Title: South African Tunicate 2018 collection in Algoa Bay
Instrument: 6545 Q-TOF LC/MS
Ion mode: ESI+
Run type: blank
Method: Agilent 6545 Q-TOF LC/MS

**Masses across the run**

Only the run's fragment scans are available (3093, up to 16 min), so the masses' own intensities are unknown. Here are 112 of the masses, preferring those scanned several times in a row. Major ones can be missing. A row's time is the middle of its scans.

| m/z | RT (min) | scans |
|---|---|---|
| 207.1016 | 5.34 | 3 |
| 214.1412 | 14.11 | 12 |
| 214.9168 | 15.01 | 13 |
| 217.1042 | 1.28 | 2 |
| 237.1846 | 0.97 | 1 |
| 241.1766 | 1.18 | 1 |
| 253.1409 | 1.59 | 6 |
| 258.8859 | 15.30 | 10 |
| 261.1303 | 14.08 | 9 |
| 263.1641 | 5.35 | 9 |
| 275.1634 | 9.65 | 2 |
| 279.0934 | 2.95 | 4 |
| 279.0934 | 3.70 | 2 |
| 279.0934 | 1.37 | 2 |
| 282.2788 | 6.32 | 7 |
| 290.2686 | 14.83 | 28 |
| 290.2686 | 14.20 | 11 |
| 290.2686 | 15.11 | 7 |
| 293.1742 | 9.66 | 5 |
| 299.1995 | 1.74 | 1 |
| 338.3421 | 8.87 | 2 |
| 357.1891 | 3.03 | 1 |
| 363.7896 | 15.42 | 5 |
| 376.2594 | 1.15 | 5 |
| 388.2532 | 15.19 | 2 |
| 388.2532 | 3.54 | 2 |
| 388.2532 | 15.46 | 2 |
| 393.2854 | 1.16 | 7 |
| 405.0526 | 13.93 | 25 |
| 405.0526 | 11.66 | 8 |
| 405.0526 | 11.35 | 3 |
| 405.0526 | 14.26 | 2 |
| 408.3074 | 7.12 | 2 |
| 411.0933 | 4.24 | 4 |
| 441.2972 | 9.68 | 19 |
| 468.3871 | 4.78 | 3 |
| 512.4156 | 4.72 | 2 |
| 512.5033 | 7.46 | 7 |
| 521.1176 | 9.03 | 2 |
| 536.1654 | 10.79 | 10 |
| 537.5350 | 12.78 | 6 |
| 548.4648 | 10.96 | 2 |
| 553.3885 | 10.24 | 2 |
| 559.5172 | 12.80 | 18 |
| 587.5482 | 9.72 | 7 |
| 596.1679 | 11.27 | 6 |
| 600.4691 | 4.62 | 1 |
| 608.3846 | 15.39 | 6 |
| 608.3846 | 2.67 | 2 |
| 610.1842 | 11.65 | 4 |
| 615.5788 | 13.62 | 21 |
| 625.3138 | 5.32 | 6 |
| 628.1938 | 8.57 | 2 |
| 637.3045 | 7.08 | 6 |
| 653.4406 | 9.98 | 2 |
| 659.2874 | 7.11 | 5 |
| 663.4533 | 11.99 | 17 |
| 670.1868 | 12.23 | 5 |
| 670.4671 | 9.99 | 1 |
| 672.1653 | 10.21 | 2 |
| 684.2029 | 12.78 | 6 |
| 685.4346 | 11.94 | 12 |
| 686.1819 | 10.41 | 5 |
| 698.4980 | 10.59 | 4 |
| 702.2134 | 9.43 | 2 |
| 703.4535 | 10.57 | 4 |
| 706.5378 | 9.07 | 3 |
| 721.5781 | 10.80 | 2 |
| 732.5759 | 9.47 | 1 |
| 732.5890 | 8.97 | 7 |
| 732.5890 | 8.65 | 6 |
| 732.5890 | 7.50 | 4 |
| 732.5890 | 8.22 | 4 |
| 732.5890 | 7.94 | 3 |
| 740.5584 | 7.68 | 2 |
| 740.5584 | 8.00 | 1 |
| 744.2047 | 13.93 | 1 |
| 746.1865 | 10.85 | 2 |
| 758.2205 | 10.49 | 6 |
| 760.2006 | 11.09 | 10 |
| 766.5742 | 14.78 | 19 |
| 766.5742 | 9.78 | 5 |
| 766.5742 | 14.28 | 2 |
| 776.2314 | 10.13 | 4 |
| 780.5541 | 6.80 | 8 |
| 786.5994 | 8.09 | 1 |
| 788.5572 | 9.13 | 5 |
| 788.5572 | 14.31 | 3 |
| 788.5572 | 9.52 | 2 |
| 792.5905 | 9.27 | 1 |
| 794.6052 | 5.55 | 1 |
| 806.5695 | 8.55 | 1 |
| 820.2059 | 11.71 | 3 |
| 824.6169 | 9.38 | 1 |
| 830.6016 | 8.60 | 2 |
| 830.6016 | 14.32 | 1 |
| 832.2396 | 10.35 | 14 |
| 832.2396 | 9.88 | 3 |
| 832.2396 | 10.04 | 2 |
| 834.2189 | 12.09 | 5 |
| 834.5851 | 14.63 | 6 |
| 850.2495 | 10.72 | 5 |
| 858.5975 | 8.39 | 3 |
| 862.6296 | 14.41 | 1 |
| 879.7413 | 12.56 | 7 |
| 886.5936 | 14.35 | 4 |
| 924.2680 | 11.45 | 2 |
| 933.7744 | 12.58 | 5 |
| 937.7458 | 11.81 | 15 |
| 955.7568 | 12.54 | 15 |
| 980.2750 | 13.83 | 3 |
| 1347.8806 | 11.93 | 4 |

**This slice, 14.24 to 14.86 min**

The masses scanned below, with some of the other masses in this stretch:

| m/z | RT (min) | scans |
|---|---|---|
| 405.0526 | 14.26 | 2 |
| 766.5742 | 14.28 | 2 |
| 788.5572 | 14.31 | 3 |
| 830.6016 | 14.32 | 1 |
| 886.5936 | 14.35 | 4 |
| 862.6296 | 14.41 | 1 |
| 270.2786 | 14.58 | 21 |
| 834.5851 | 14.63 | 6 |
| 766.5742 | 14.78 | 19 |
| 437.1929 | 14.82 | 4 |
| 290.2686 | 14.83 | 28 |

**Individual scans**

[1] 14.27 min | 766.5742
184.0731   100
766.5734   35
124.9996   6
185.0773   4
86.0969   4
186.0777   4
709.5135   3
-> Level 3: PC O-36:5 | C44H80NO7P | [M+H]+.
Peak assignments: 86.0969: C5H12N+ | 124.9996: C2H6O4P+ | 184.0731: C5H15NO4P+ | 766.5734: C44H81NO7P+ precursor

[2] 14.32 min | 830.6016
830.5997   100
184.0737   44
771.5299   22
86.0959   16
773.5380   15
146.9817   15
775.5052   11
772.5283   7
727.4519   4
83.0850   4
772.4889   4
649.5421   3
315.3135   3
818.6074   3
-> Best ion formula, uncertain: C47H86NNaO7P+. This ion alone may not settle the call. Confidence 0.84.
Peak assignments: 83.0850: C6H11+ | 86.0959: C5H12N+ | 146.9817: C2H5NaO4P+ | 771.5299: C44H77NaO7P+ | 772.5283: C43H76NNaO7P+ | 830.5997: C47H86NNaO7P+ precursor

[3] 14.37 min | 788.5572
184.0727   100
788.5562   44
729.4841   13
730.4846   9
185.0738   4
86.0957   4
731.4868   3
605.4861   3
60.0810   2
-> Appears at about the same time as scan 1, and together they fit one molecule, C44H80NO7P, as [M+H]+ there and [M+Na]+ here. So this ion is probably C44H80NNaO7P+.
Peak assignments: 729.4841: C41H71NaO7P+ | 788.5562: C44H80NNaO7P+ precursor

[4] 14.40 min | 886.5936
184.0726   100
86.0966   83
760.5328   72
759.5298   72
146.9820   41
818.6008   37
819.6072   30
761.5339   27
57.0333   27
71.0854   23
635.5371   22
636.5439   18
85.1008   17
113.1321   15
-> Best ion formula, uncertain: C49H86NNaO9P+. This ion alone may not settle the call. Confidence 0.62.
Peak assignments: 57.0333: C3H5O+ | 71.0854: C5H11+ | 85.1008: C6H13+ | 86.0966: C5H12N+ | 113.1321: C8H17+ | 146.9820: C2H5NaO4P+

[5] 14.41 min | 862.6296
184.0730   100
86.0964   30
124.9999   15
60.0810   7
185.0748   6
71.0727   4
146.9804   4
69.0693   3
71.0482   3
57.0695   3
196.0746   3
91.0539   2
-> C50H89NO8P+; most likely C50H88NO8P as [M+H]+. No structure assigned. Confidence 0.92. Likely class: Glycerophospholipids.
Peak assignments: 60.0810: C3H10N+ | 86.0964: C5H12N+ | 124.9999: C2H6O4P+ | 184.0730: C5H15NO4P+

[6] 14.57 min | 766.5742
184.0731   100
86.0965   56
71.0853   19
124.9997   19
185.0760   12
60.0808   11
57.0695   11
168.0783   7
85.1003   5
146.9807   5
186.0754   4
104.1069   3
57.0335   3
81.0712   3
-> The ion is C44H81NO7P+. Confidence 0.99. Likely class: Glycerophospholipids.
Peak assignments: 57.0695: C4H9+ | 60.0808: C3H10N+ | 71.0853: C5H11+ | 85.1003: C6H13+ | 86.0965: C5H12N+ | 124.9997: C2H6O4P+ | 168.0783: C5H15NO3P+ | 184.0731: C5H15NO4P+

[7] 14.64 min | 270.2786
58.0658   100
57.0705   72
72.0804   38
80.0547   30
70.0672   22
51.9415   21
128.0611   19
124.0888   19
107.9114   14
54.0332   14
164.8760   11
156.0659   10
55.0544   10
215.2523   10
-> Best ion formula, uncertain: C17H36NO+. Confidence 0.68.
Peak assignments: 54.0332: C3H4N+ | 55.0544: C4H7+ | 57.0705: C4H9+ | 58.0658: C3H8N+ | 72.0804: C4H10N+
Possible structures for C17H35NO [M+H]+ (probability): 4-tridecylmorpholine, CCCCCCCCCCCCCN1CCOCC1, p=11% | not listed, p=89%

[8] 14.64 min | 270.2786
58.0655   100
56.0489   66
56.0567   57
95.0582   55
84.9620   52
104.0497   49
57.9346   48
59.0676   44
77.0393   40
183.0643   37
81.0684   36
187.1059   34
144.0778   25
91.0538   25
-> The ion is C17H36NO+. This scan alone may not settle the call. Some main peaks are unassigned, so the spectrum may be mixed.

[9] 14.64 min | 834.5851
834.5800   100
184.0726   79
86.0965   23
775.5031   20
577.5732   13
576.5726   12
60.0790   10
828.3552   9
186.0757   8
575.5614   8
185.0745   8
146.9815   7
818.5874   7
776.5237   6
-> Best ion formula, uncertain: C44H85NO11P+. Confidence 0.59.
Peak assignments: 86.0965: C5H12N+ | 184.0726: C5H15NO4P+ | 576.5726: C38H74NO2+ | 577.5732: C42H73+ | 834.5800: C44H85NO11P+ precursor

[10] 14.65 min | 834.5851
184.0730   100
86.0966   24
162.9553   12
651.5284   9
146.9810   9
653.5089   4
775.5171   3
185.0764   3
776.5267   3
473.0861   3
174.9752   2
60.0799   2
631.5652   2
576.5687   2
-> Best ion formula, uncertain: C44H85NO11P+. This scan alone may not settle the call. Confidence 0.79.
Peak assignments: 86.0966: C5H12N+ | 184.0730: C5H15NO4P+

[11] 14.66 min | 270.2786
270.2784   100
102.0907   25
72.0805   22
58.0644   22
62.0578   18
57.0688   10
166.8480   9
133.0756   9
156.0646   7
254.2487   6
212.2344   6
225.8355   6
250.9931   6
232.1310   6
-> Best ion formula, uncertain: C17H36NO+.

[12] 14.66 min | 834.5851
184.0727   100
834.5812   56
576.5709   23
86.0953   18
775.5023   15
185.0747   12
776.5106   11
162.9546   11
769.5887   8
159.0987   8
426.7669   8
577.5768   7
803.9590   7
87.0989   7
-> Best ion formula, uncertain: C44H85NO11P+. Confidence 0.81.
Peak assignments: 184.0727: C5H15NO4P+ | 576.5709: C38H74NO2+ | 776.5106: C40H75NO11P+ | 834.5812: C44H85NO11P+ precursor

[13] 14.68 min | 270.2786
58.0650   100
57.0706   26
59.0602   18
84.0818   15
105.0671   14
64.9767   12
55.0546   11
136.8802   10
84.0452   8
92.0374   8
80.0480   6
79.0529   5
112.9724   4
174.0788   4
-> Best ion formula, uncertain: C17H36NO+. Confidence 0.55.
Peak assignments: 55.0546: C4H7+ | 57.0706: C4H9+ | 58.0650: C3H8N+

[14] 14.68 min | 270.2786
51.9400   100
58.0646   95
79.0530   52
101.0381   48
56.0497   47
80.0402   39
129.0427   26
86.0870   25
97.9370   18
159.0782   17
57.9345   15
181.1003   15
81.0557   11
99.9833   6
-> Best ion formula, uncertain: C17H36NO+. This scan alone may not settle the call. Some main peaks are unassigned, so the spectrum may be mixed.

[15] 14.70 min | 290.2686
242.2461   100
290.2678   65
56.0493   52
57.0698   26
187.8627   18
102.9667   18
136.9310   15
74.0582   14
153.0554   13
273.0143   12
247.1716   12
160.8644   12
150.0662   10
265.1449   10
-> The ion is C16H36NO3+. This scan alone may not settle the call.

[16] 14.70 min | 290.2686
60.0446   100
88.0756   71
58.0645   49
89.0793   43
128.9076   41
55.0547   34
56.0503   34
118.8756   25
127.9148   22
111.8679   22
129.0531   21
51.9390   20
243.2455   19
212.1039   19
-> Best ion formula, uncertain: C16H36NO3+. Some main peaks are unassigned, so the spectrum may be mixed.

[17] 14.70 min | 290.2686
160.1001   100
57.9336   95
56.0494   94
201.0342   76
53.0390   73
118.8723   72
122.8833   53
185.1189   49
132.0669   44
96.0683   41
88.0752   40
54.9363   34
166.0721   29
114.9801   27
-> The ion is C16H36NO3+. This scan alone may not settle the call. Some main peaks are unassigned, so the spectrum may be mixed.

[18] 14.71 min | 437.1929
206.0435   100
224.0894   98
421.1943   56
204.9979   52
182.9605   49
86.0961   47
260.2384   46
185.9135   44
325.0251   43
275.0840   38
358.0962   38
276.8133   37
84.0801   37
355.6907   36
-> Fragments with one fitting formula: 86.0961 C5H12N+, 84.0801 C5H10N+. Possible markers: 86.0961 (leucine or isoleucine immonium), 84.0801 (lysine or pipecolate immonium).

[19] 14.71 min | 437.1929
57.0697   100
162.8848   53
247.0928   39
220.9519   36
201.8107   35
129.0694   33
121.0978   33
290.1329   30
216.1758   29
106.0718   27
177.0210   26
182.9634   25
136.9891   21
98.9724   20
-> Best ion formula, uncertain: C24H30NaO6+. This scan alone may not settle the call. Some main peaks are unassigned, so the spectrum may be mixed.

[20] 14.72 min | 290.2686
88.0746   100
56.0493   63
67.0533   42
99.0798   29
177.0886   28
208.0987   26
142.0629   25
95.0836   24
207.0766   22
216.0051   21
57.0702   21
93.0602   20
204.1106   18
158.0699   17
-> Best ion formula, uncertain: C16H36NO3+. This scan alone may not settle the call.

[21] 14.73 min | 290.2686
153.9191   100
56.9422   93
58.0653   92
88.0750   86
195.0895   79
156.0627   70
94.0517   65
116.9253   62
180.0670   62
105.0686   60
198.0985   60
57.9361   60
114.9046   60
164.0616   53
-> Best ion formula, uncertain: C16H36NO3+. Some main peaks are unassigned, so the spectrum may be mixed.

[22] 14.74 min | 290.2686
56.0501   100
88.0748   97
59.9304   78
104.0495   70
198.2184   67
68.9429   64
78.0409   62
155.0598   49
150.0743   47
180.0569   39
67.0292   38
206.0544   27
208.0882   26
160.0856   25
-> Best ion formula, uncertain: C16H36NO3+. Some main peaks are unassigned, so the spectrum may be mixed.

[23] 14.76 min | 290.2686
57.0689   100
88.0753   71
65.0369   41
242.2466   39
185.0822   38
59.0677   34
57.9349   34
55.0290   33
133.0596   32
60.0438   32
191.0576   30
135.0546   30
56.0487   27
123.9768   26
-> Best ion formula, uncertain: C16H36NO3+. Some main peaks are unassigned, so the spectrum may be mixed.

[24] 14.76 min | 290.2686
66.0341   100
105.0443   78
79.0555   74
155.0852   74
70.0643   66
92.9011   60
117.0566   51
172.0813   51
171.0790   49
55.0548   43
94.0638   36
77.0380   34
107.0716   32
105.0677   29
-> Best ion formula, uncertain: C16H36NO3+.

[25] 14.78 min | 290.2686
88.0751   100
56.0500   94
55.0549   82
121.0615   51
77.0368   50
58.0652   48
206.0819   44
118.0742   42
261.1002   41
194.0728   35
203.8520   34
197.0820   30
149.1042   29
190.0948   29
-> Best ion formula, uncertain: C16H36NO3+. Some main peaks are unassigned, so the spectrum may be mixed.

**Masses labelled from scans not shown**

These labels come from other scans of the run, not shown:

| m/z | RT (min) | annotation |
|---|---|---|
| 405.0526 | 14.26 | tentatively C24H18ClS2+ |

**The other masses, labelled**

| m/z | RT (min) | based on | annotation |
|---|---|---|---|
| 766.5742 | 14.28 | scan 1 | PC O-36:5, C44H80NO7P [M+H]+ |
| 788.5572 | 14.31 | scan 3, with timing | probably [M+Na]+ of the molecule that gives 766.5742 (PC O-36:5) |
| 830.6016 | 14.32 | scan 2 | tentatively C47H86NNaO7P+ |
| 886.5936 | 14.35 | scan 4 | tentatively C49H86NNaO9P+ |
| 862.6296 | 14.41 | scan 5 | probably C50H88NO8P [M+H]+ |
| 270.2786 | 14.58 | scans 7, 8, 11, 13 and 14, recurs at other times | tentatively C17H36NO+ (perhaps background, or a peak's tail) |
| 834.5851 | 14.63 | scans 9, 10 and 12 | tentatively C44H85NO11P+ |
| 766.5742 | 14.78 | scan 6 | C44H81NO7P+ |
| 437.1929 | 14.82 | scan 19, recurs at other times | tentatively C24H30NaO6+ (the spectrum may be mixed) (perhaps background, or a peak's tail) |
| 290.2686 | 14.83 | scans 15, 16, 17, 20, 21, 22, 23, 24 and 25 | probably C16H36NO3+ |

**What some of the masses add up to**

- At 14.28 min, 2 masses probably come from one molecule, PC O-36:5 (C44H80NO7P): 766.5742 [M+H]+ and 788.5572 [M+Na]+.